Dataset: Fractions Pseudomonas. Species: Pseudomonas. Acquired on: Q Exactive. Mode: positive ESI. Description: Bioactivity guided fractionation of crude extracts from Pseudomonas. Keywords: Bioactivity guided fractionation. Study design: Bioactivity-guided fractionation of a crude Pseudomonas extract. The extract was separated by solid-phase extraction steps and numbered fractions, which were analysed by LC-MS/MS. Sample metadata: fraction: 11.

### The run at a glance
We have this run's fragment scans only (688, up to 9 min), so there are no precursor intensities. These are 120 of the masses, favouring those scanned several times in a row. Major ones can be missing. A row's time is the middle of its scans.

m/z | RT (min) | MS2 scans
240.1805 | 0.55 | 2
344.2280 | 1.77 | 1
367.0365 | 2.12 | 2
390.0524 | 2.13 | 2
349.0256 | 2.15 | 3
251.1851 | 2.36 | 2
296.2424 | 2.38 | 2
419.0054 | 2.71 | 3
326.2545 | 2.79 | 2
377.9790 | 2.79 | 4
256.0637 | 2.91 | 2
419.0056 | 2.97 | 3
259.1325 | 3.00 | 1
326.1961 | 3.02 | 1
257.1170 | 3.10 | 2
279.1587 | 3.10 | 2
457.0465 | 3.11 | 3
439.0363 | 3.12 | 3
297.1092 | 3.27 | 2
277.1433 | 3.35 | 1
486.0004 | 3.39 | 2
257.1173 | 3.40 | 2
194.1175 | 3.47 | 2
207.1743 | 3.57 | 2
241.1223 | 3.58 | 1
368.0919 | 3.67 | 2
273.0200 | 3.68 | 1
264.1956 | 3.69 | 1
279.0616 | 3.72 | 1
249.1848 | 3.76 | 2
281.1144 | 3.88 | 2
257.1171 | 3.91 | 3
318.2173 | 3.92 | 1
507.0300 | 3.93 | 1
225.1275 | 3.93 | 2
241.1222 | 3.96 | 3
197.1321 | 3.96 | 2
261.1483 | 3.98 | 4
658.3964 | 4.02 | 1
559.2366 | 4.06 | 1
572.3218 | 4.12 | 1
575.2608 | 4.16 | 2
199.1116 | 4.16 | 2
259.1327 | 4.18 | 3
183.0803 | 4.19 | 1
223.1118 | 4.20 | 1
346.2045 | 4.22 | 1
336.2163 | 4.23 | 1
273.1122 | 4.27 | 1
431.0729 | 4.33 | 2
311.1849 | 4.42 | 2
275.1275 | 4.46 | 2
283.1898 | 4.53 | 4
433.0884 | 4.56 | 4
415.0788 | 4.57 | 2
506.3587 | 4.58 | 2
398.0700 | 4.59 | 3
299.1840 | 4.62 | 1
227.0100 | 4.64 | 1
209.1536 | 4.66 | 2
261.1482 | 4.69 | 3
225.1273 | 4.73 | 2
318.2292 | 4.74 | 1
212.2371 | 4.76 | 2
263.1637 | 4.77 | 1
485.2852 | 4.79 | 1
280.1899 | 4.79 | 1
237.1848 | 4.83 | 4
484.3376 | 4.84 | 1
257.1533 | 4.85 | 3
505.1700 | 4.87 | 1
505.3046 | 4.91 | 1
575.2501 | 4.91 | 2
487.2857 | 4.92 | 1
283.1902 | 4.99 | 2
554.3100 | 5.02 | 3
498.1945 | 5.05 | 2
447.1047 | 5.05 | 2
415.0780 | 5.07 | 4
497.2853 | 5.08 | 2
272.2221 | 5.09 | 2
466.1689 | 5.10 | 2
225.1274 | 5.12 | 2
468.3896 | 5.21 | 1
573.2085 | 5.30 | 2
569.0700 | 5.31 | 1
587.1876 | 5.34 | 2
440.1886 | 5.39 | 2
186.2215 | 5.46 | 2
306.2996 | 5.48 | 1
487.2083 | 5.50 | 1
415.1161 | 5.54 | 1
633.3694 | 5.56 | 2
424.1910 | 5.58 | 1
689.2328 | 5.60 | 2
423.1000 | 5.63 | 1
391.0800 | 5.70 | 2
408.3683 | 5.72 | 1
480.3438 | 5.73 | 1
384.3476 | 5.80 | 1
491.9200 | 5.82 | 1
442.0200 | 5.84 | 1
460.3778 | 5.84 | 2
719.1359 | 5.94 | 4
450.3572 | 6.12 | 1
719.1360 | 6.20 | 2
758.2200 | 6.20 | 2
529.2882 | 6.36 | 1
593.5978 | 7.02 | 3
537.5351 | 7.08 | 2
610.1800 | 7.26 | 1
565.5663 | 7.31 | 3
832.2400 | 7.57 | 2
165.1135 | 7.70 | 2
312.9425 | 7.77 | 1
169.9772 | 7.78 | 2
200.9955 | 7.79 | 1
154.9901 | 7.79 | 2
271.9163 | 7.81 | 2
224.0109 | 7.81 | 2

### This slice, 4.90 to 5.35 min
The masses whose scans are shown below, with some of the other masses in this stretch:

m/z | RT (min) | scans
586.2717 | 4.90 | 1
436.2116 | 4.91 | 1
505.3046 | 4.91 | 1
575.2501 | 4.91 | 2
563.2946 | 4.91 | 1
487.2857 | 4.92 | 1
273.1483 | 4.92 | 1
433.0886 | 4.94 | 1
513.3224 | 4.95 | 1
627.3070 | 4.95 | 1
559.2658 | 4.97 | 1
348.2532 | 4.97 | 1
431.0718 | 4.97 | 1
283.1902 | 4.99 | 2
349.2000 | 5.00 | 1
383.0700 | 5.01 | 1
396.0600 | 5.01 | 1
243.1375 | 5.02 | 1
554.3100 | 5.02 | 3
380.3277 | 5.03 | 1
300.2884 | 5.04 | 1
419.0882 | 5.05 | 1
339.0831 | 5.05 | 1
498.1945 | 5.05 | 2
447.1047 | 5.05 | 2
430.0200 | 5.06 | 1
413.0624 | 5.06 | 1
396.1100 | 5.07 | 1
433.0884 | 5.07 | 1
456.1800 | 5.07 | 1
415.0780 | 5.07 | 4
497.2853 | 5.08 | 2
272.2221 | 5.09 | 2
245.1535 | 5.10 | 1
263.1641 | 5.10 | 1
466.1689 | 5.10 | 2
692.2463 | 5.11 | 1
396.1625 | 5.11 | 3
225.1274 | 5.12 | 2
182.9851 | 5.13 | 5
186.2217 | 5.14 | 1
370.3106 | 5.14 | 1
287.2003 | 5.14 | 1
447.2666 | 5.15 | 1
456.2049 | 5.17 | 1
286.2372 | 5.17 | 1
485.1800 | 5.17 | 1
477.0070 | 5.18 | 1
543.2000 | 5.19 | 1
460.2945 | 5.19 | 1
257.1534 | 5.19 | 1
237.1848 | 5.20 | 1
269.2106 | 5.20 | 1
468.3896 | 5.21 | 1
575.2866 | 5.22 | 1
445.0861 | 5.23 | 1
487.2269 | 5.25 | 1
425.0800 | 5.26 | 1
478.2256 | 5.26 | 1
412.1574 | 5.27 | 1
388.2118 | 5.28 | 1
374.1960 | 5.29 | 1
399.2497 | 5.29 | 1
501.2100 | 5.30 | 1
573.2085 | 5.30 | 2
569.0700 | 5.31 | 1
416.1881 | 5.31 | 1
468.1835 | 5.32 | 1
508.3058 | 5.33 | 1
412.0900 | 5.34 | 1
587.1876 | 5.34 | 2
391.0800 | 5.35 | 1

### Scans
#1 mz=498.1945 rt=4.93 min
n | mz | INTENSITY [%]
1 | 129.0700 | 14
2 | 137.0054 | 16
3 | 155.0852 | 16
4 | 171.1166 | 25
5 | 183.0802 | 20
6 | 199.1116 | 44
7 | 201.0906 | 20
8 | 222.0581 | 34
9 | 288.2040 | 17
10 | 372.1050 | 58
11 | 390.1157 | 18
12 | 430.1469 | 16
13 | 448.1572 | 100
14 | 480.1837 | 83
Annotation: Precursor loses H2O to 480.1837. Fragments with one fitting formula: 171.1166 C13H15+, 155.0852 C12H11+, 129.0700 C10H9+. No formula scored well. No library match.

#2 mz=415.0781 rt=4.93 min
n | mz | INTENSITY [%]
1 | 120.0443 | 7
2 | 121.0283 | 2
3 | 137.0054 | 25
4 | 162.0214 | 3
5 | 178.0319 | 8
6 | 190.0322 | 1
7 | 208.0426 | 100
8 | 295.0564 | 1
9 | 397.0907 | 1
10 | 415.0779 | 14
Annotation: Best ion formula, uncertain: C20H19N2O4S2+.
Annotated peaks: 120.0443 = C7H6NO+ | 137.0054 = C7H5OS+ | 178.0319 = C9H8NOS+ | 208.0426 = C10H10NO2S+ | 415.0779 = precursor

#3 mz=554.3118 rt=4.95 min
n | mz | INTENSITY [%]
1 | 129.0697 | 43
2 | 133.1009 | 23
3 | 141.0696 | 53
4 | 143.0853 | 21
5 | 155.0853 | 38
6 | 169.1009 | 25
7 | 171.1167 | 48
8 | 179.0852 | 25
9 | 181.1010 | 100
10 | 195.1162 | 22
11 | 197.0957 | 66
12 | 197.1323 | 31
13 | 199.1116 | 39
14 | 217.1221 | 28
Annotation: Likely formula C32H40O7 ([M+NH4]+, ion C32H44NO7+).
Annotated peaks: 129.0697 = C10H9+ | 133.1009 = C10H13+ | 141.0696 = C11H9+ | 143.0853 = C11H11+ | 155.0853 = C12H11+ | 169.1009 = C13H13+ | 171.1167 = C13H15+ | 179.0852 = C14H11+ | 181.1010 = C14H13+ | 195.1162 = C15H15+ | 197.0957 = C14H13O+ | 197.1323 = C15H17+ | 199.1116 = C14H15O+ | 217.1221 = C14H17O2+

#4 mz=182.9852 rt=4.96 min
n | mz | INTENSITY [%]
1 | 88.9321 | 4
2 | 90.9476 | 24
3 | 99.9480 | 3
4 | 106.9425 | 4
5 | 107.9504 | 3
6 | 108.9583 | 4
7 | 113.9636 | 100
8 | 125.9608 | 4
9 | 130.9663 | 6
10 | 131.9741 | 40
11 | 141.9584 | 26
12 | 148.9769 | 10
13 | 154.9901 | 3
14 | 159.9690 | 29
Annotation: Probably not a sample metabolite as such: iron adduct ion, FeC5H7N2O2+.

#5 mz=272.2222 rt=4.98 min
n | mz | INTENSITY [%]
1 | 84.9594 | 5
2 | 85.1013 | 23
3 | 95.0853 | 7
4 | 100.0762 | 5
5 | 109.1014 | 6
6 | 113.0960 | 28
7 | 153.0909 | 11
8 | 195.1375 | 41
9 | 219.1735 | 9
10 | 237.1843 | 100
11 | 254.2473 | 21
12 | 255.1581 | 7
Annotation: Likely formula C15H26O3 ([M+NH4]+, ion C15H30NO3+).
Annotated peaks: 85.1013 = C6H13+ loss of C9H17NO3 | 95.0853 = C7H11+ loss of C8H19NO3 | 109.1014 = C8H13+ loss of C7H17NO3 | 113.0960 = C7H13O+ loss of C8H17NO2 | 195.1375 = C12H19O2+ | 219.1735 = C15H23O+ loss of 2 H2O + NH3 | 237.1843 = C15H25O2+ loss of H2O + NH3

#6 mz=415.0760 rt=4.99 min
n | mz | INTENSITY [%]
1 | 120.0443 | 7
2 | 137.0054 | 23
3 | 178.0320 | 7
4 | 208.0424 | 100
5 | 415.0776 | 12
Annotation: Best ion formula, uncertain: C20H19N2O4S2+.
Annotated peaks: 120.0443 = C7H6NO+ | 137.0054 = C7H5OS+ | 178.0320 = C9H8NOS+ | 208.0424 = C10H10NO2S+ | 415.0776 = precursor

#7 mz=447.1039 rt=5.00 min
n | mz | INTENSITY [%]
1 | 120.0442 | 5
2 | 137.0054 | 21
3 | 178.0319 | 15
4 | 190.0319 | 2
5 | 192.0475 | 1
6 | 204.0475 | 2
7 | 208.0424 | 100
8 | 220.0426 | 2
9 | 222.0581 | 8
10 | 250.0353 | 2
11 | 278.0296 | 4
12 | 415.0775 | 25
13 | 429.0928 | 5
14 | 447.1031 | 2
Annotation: Likely formula C21H22N2O5S2 ([M+H]+, ion C21H23N2O5S2+).
Annotated peaks: 120.0442 = C7H6NO+ | 137.0054 = C7H5OS+ | 178.0319 = C9H8NOS+ | 208.0424 = C10H10NO2S+ | 222.0581 = C11H12NO2S+ | 415.0775 = C20H19N2O4S2+ loss of CH4O | 429.0928 = C21H21N2O4S2+ loss of H2O | 447.1031 = precursor

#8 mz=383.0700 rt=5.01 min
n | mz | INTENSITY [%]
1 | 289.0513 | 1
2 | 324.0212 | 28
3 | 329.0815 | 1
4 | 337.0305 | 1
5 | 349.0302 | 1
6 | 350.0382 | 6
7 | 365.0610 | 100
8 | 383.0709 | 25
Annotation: Candidate ion formulas, none certain: C21H17Cl2N2O+, score 0.26; C15H15N2O10+, score 0.26. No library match.

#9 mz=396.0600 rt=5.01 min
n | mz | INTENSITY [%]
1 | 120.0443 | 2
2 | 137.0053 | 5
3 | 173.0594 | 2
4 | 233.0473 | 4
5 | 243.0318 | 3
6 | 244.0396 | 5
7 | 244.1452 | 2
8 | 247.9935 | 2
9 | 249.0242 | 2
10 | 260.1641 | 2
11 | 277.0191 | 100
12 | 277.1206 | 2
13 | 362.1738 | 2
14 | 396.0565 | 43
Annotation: Candidate ion formulas, none certain: C17H19ClN3O2S2+, score 0.64; C15H20FKN3O2S2+, score 0.34. If right, neutral C17H18ClN3O2S2, [M+H]+. Assuming C17H19ClN3O2S2+: fragment formulas: 277.0191 C13H10ClN2OS+, 137.0053 C7H5OS+. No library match.

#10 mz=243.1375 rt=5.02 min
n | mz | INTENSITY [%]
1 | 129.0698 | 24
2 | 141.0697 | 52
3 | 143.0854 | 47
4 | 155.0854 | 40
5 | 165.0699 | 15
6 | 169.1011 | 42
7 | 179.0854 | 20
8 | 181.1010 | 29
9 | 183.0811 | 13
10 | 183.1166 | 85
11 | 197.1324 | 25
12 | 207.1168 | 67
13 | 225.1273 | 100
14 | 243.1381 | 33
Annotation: Ion formula C16H19O2+; adduct and structure open.
Annotated peaks: 129.0698 = C10H9+ loss of C6H10O2 | 141.0697 = C11H9+ loss of C5H10O2 | 143.0854 = C11H11+ loss of C5H8O2 | 155.0854 = C12H11+ loss of C4H8O2 | 165.0699 = C13H9+ | 169.1011 = C13H13+ loss of C3H6O2 | 179.0854 = C14H11+ | 181.1010 = C14H13+ loss of C2H6O2 | 183.0811 = C13H11O+ loss of C3H8O | 183.1166 = C14H15+ loss of C2H4O2 | 197.1324 = C15H17+ loss of CH2O2 | 207.1168 = C16H15+ loss of 2 H2O | 225.1273 = C16H17O+ loss of H2O | 243.1381 = precursor

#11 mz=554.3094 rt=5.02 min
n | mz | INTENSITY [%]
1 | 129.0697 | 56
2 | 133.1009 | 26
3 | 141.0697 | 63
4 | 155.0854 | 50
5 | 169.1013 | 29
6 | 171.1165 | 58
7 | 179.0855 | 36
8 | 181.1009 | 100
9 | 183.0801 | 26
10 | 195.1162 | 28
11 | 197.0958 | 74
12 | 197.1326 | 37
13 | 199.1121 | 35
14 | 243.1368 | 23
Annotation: Likely formula C32H40O7 ([M+NH4]+, ion C32H44NO7+).
Annotated peaks: 129.0697 = C10H9+ | 133.1009 = C10H13+ | 141.0697 = C11H9+ | 155.0854 = C12H11+ | 169.1013 = C13H13+ | 171.1165 = C13H15+ | 179.0855 = C14H11+ | 181.1009 = C14H13+ | 183.0801 = C13H11O+ | 195.1162 = C15H15+ | 197.0958 = C14H13O+ | 197.1326 = C15H17+ | 199.1121 = C14H15O+ | 243.1368 = C16H19O2+

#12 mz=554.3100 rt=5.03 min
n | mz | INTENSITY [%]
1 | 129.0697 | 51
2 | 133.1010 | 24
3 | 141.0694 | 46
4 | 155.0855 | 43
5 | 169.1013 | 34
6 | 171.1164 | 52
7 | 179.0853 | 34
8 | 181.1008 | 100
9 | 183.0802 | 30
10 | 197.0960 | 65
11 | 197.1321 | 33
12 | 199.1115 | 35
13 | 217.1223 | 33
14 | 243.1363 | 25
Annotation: Likely formula C32H40O7 ([M+NH4]+, ion C32H44NO7+).
Annotated peaks: 129.0697 = C10H9+ | 133.1010 = C10H13+ | 141.0694 = C11H9+ | 155.0855 = C12H11+ | 169.1013 = C13H13+ | 171.1164 = C13H15+ | 179.0853 = C14H11+ | 181.1008 = C14H13+ | 183.0802 = C13H11O+ | 197.0960 = C14H13O+ | 197.1321 = C15H17+ | 199.1115 = C14H15O+ | 217.1223 = C14H17O2+

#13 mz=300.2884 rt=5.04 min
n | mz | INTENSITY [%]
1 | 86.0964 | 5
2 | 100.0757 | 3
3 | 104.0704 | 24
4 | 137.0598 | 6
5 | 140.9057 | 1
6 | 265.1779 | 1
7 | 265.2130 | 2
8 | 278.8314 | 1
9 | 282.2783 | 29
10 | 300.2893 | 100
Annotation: Likely formula C18H37NO2 ([M+H]+, ion C18H38NO2+).
Annotated peaks: 86.0964 = C5H12N+ | 100.0757 = C5H10NO+ | 104.0704 = C4H10NO2+ loss of C14H28 | 282.2783 = C18H36NO+ loss of H2O | 300.2893 = precursor

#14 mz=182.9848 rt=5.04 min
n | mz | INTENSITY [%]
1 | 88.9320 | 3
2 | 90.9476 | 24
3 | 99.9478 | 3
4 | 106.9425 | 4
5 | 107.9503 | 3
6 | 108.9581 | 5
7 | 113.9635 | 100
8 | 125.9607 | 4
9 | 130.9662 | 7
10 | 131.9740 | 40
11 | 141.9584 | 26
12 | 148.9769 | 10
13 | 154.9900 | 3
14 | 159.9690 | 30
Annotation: Probably not a sample metabolite as such: iron adduct ion, FeC5H7N2O2+.

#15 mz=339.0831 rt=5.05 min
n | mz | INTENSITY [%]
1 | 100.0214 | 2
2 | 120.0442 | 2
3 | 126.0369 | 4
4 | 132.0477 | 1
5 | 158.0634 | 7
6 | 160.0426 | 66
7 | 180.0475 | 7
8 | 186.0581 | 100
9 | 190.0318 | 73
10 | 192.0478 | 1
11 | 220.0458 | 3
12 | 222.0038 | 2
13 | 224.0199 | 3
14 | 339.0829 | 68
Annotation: Tentative: Pyochelin Methyl Ester (C15H18N2O3S2, [M+H]+), COC(=O)C1CSC(C2CSC(c3ccccc3O)=N2)N1C, or a close isomer.
Annotated peaks: 100.0214 = C4H6NS+ | 120.0442 = C7H6NO+ | 126.0369 = C6H8NS+ | 132.0477 = C5H10NOS+ | 158.0634 = C7H12NOS+ loss of C8H7NO2S | 160.0426 = C6H10NO2S+ loss of C9H9NOS | 180.0475 = C9H10NOS+ loss of C6H9NO2S | 186.0581 = C8H12NO2S+ loss of C7H7NOS | 190.0318 = C10H8NOS+ loss of C5H11NO2S | 222.0038 = C10H8NOS2+ loss of C5H11NO2 | 339.0829 = precursor

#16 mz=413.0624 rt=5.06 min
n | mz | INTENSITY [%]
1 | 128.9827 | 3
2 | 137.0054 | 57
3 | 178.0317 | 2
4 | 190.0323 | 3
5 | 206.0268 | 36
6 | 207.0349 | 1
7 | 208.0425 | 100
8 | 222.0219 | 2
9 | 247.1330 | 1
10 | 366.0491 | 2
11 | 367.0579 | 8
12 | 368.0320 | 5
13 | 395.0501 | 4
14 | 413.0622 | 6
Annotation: Probably not a sample metabolite as such: iron adduct ion, FeC12H23NO11+.

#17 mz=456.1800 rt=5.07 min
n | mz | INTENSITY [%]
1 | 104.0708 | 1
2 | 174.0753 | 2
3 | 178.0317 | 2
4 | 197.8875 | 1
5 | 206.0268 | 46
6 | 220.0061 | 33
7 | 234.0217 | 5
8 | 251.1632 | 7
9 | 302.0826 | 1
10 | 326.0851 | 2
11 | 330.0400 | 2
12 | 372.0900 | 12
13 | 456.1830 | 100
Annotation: Candidate ion formulas, none certain: C20H30N3O7S+, score 0.25. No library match.

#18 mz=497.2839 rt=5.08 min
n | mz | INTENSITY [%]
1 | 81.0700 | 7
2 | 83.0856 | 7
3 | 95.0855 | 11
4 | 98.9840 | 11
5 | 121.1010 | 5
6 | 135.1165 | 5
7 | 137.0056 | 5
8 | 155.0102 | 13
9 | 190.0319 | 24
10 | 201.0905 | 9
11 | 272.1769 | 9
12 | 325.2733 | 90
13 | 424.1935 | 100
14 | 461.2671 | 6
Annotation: Fragments with one fitting formula: 135.1165 C10H15+, 121.1010 C9H13+, 95.0855 C7H11+, 83.0856 C6H11+, 81.0700 C6H9+. No formula scored well. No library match.

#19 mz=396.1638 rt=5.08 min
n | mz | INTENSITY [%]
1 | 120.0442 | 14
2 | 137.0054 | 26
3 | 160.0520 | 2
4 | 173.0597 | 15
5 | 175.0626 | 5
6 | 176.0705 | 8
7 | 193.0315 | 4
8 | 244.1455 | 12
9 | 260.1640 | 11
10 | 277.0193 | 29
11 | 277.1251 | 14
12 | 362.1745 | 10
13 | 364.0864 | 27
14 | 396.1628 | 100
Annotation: Likely formula C23H25NO3S ([M+H]+, ion C23H26NO3S+).
Annotated peaks: 120.0442 = C7H6NO+ | 137.0054 = C7H5OS+ | 173.0597 = C11H9O2+ | 176.0705 = C10H10NO2+ | 193.0315 = C10H9O2S+ | 244.1455 = C16H20O2+• | 260.1640 = C16H22NO2+ loss of C7H4OS | 277.1251 = C16H21O2S+ loss of C7H5NO | 362.1745 = C23H24NO3+ loss of H2S | 396.1628 = precursor

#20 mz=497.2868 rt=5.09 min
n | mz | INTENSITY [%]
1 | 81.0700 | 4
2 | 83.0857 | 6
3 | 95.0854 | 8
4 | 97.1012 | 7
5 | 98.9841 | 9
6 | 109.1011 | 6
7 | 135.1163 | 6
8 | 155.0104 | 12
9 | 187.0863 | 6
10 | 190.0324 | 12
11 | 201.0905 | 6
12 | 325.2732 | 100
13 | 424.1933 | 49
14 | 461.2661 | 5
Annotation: Likely formula C23H45O9P ([M+H]+, ion C23H46O9P+).
Annotated peaks: 83.0857 = C6H11+ | 95.0854 = C7H11+ | 97.1012 = C7H13+ | 98.9841 = H4O4P+ | 109.1011 = C8H13+ | 135.1163 = C10H15+ | 155.0104 = C3H8O5P+ | 201.0905 = C13H13O2+ | 325.2732 = C20H37O3+ loss of C3H9O6P | 461.2661 = C23H42O7P+ loss of 2 H2O

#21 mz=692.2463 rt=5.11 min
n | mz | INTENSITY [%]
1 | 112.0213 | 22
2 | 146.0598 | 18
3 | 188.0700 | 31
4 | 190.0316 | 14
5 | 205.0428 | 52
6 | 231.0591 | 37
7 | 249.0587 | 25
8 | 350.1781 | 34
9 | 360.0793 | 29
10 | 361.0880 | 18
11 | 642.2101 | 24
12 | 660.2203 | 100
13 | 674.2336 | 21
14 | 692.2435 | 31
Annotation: Precursor loses H2O to 674.2336, CH4O to 660.2203. Candidate ion formulas, none certain: C30H43N3NaO12S+, score 0.10. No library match.

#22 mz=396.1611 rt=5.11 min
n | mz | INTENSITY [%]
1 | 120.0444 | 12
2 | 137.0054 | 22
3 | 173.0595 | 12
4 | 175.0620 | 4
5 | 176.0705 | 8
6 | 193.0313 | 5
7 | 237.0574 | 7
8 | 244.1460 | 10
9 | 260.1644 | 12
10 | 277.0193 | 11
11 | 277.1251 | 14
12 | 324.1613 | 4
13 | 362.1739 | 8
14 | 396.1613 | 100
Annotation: Likely formula C23H25NO3S ([M+H]+, ion C23H26NO3S+).
Annotated peaks: 120.0444 = C7H6NO+ | 137.0054 = C7H5OS+ | 173.0595 = C11H9O2+ | 175.0620 = C10H9NO2+• | 176.0705 = C10H10NO2+ | 193.0313 = C10H9O2S+ | 237.0574 = C12H13O3S+ loss of C11H13N | 244.1460 = C16H20O2+• | 260.1644 = C16H22NO2+ loss of C7H4OS | 277.1251 = C16H21O2S+ loss of C7H5NO | 362.1739 = C23H24NO3+ loss of H2S | 396.1613 = precursor

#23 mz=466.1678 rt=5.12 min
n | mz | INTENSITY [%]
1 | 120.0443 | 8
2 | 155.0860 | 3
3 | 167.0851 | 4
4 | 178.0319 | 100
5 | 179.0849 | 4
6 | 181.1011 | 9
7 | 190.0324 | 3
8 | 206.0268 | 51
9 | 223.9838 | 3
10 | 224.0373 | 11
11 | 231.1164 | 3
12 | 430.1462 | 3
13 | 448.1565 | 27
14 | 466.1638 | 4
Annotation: Ion formula C26H28NO5S+; adduct and structure open.
Annotated peaks: 120.0443 = C7H6NO+ | 178.0319 = C9H8NOS+ | 181.1011 = C14H13+ | 206.0268 = C10H8NO2S+ | 224.0373 = C10H10NO3S+ | 448.1565 = C26H26NO4S+ loss of H2O | 466.1638 = precursor

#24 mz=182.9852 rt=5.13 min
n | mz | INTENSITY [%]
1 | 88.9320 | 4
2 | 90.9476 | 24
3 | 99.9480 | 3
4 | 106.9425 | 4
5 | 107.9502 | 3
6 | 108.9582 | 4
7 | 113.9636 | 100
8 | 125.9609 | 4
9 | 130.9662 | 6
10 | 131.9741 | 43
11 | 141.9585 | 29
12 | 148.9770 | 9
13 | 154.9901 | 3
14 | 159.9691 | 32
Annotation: Probably not a sample metabolite as such: iron adduct ion, FeC5H7N2O2+.

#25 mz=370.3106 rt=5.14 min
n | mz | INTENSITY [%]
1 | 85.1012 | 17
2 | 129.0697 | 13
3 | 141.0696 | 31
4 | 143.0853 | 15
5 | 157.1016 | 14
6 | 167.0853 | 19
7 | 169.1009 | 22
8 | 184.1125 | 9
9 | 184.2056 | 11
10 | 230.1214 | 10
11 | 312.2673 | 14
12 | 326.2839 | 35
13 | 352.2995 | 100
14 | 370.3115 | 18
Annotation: Best ion formula, uncertain: C25H40NO+.
Annotated peaks: 85.1012 = C6H13+ | 129.0697 = C10H9+ | 141.0696 = C11H9+ | 143.0853 = C11H11+ | 157.1016 = C12H13+ | 167.0853 = C13H11+ | 169.1009 = C13H13+ | 184.1125 = C13H14N+ loss of C12H26O | 184.2056 = C12H26N+ loss of C13H14O | 312.2673 = C22H34N+ loss of C3H6O | 326.2839 = C23H36N+ loss of C2H4O | 352.2995 = C25H38N+ loss of H2O | 370.3115 = precursor

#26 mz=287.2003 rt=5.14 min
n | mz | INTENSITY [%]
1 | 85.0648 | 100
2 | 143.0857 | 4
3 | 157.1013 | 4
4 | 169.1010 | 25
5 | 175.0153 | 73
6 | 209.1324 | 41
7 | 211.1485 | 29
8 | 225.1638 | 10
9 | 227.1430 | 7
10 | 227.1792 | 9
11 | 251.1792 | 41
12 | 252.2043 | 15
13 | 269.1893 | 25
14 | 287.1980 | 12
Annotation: Likely formula C19H26O2 ([M+H]+, ion C19H27O2+).
Annotated peaks: 85.0648 = C5H9O+ | 143.0857 = C11H11+ loss of C8H16O2 | 169.1010 = C13H13+ loss of C6H14O2 | 209.1324 = C16H17+ | 211.1485 = C16H19+ loss of C3H8O2 | 225.1638 = C17H21+ loss of C2H6O2 | 227.1430 = C16H19O+ loss of C3H8O | 227.1792 = C17H23+ loss of C2H4O2 | 251.1792 = C19H23+ loss of 2 H2O | 269.1893 = C19H25O+ loss of H2O | 287.1980 = precursor
Ranked candidates for C19H26O2 [M+H]+: CC12CCC3C(=CC=C4CC(O)CCC43C)C1CCC2=O 0.07 | 19-Nor-4-hydroxyabieta-8,11,13-trien-7-one, CC(C)c1ccc2c(c1)C(=O)CC1C(C)(O)CCCC21C 0.04 | other 0.89

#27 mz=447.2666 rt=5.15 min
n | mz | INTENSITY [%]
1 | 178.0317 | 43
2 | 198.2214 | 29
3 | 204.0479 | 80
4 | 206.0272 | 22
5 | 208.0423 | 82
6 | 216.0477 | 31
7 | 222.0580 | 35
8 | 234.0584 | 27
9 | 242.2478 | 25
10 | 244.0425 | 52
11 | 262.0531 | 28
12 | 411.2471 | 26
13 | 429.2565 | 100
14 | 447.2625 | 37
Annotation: Best ion formula, uncertain: C25H39N2O3S+.
Annotated peaks: 178.0317 = C9H8NOS+ | 198.2214 = C13H28N+ | 204.0479 = C11H10NOS+ | 206.0272 = C10H8NO2S+ | 208.0423 = C10H10NO2S+ | 216.0477 = C12H10NOS+ | 222.0580 = C11H12NO2S+ | 234.0584 = C12H12NO2S+ | 242.2478 = C15H32NO+ | 244.0425 = C13H10NO2S+ | 262.0531 = C13H12NO3S+ loss of C12H27N | 411.2471 = C25H35N2OS+ loss of 2 H2O | 429.2565 = C25H37N2O2S+ loss of H2O | 447.2625 = precursor

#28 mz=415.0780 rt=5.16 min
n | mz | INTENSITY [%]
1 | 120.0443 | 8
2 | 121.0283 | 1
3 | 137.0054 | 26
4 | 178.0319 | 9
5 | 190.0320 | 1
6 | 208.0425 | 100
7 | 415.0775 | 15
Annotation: Best ion formula, uncertain: C20H19N2O4S2+.
Annotated peaks: 120.0443 = C7H6NO+ | 137.0054 = C7H5OS+ | 178.0319 = C9H8NOS+ | 208.0425 = C10H10NO2S+ | 415.0775 = precursor

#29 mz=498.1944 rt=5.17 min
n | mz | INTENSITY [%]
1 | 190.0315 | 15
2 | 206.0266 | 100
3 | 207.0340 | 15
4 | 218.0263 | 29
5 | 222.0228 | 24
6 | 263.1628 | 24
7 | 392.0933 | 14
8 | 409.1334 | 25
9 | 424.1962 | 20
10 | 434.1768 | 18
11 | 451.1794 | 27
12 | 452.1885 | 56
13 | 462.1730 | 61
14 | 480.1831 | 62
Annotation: Precursor loses H2O to 480.1831, 2 H2O to 462.1730, CH2O2 to 452.1885, CH2O2 + H2O to 434.1768. No formula scored well. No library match.

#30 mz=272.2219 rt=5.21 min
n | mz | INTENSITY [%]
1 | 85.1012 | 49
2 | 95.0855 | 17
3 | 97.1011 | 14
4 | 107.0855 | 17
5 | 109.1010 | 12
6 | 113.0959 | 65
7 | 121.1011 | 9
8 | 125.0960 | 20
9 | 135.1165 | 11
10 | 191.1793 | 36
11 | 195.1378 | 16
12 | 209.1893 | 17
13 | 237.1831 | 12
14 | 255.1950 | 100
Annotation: Ion formula C15H30NO3+; adduct and structure open.
Annotated peaks: 85.1012 = C6H13+ loss of C9H17NO3 | 95.0855 = C7H11+ loss of C8H19NO3 | 97.1011 = C7H13+ loss of C8H17NO3 | 107.0855 = C8H11+ | 109.1010 = C8H13+ loss of C7H17NO3 | 113.0959 = C7H13O+ loss of C8H17NO2 | 121.1011 = C9H13+ | 125.0960 = C8H13O+ loss of C7H17NO2 | 135.1165 = C10H15+ | 191.1793 = C14H23+ | 195.1378 = C12H19O2+ | 209.1893 = C14H25O+ loss of CH5NO2 | 255.1950 = C15H27O3+ loss of NH3

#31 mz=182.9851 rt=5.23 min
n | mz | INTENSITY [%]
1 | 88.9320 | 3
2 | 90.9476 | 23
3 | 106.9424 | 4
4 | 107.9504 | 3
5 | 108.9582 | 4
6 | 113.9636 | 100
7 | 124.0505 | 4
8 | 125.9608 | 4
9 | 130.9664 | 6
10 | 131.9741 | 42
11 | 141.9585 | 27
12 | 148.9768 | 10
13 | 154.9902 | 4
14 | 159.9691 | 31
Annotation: Likely inorganic or metal-containing ion.

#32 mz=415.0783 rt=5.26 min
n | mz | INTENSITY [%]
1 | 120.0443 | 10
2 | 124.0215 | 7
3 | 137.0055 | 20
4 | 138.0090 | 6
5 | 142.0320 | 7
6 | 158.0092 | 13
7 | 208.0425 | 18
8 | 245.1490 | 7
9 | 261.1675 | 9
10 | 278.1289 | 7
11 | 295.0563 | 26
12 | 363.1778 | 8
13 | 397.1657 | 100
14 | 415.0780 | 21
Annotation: Ion formula C20H19N2O4S2+; adduct and structure open. This scan alone may not settle the call. Much of the strong signal is not assigned to this ion.

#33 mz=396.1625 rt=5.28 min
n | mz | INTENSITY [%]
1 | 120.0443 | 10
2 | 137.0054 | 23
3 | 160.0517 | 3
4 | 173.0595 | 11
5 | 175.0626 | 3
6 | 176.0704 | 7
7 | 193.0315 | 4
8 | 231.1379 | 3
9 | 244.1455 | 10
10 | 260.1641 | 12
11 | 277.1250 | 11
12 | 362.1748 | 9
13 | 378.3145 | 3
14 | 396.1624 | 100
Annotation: Likely formula C23H25NO3S ([M+H]+, ion C23H26NO3S+).
Annotated peaks: 120.0443 = C7H6NO+ | 137.0054 = C7H5OS+ | 160.0517 = C10H8O2+• | 173.0595 = C11H9O2+ | 176.0704 = C10H10NO2+ | 193.0315 = C10H9O2S+ | 231.1379 = C15H19O2+ loss of C8H7NOS | 244.1455 = C16H20O2+• | 260.1641 = C16H22NO2+ loss of C7H4OS | 277.1250 = C16H21O2S+ loss of C7H5NO | 362.1748 = C23H24NO3+ loss of H2S | 396.1624 = precursor

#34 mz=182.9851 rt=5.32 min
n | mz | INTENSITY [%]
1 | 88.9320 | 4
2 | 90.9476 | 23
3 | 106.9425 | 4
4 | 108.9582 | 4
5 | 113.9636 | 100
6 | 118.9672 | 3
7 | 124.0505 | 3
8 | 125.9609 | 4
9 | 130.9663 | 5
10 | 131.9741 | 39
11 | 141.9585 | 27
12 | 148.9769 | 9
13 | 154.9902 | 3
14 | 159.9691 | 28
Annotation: Likely inorganic or metal-containing ion.

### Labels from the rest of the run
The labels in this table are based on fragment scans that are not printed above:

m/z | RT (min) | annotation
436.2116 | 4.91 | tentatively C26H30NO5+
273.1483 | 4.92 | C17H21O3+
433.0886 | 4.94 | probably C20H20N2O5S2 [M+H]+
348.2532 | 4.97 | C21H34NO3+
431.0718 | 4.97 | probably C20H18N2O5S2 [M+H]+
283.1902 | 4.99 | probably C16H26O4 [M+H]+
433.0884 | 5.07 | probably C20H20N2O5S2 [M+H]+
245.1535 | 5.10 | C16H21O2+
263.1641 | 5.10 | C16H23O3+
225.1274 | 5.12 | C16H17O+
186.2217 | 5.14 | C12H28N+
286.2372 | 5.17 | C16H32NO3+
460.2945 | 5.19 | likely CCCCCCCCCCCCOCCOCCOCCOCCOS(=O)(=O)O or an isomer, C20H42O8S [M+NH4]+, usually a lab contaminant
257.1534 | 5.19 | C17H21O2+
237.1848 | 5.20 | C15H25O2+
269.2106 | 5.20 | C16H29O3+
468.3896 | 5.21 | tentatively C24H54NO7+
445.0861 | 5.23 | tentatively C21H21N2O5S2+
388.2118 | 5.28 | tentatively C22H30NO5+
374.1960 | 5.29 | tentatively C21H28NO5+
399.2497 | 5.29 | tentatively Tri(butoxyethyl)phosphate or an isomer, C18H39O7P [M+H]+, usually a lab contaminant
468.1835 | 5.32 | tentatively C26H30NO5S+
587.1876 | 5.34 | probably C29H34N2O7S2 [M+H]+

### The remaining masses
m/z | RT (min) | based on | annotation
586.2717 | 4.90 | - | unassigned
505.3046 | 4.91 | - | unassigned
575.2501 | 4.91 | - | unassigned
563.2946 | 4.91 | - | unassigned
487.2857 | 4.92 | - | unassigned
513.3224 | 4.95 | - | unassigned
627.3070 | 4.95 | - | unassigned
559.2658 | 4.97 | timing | probably [M+Na]+ of the molecule that gives 554.3100 (C32H40O7)
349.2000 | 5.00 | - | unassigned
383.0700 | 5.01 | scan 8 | unassigned
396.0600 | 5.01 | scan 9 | unassigned
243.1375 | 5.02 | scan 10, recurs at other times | C16H19O2+ (perhaps background, or a peak's tail)
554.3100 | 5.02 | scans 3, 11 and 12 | probably C32H40O7 [M+NH4]+
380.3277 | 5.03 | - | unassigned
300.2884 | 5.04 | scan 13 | probably C18H37NO2 [M+H]+
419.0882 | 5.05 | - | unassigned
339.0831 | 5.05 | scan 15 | tentatively Pyochelin Methyl Ester or an isomer, C15H18N2O3S2 [M+H]+
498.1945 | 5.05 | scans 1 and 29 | unassigned
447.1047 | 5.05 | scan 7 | probably C21H22N2O5S2 [M+H]+
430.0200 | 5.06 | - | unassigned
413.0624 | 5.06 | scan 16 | probably an iron adduct ion
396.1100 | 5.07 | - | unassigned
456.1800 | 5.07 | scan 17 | unassigned
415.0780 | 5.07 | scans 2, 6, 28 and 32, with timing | probably [M+H-H2O]+ of the molecule that gives 433.0884 (C20H20N2O5S2)
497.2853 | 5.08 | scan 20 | probably C23H45O9P [M+H]+
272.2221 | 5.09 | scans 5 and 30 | probably C15H26O3 [M+NH4]+
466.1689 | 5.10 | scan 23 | C26H28NO5S+
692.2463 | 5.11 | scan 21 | unassigned
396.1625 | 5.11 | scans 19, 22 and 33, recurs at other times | probably C23H25NO3S [M+H]+ (perhaps background, or a peak's tail)
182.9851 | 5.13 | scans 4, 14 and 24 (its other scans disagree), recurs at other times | probably an iron adduct ion (perhaps background, or a peak's tail)
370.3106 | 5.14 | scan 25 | tentatively C25H40NO+
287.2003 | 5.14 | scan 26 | probably C19H26O2 [M+H]+
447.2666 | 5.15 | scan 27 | tentatively C25H39N2O3S+
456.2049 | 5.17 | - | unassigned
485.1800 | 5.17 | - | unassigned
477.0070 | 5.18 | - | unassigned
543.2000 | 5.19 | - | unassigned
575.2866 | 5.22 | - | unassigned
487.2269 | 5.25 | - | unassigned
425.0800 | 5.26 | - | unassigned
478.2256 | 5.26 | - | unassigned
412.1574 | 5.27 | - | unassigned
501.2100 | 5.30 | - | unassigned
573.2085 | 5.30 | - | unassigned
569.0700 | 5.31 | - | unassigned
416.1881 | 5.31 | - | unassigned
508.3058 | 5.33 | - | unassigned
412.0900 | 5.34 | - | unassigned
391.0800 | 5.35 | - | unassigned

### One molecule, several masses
- At 5.02 min, 2 masses probably come from one molecule, C32H40O7: 554.3100 [M+NH4]+ and 559.2658 [M+Na]+.
- At 5.07 min, 2 masses probably come from one molecule, C20H20N2O5S2: 433.0884 [M+H]+ and 415.0780 [M+H-H2O]+.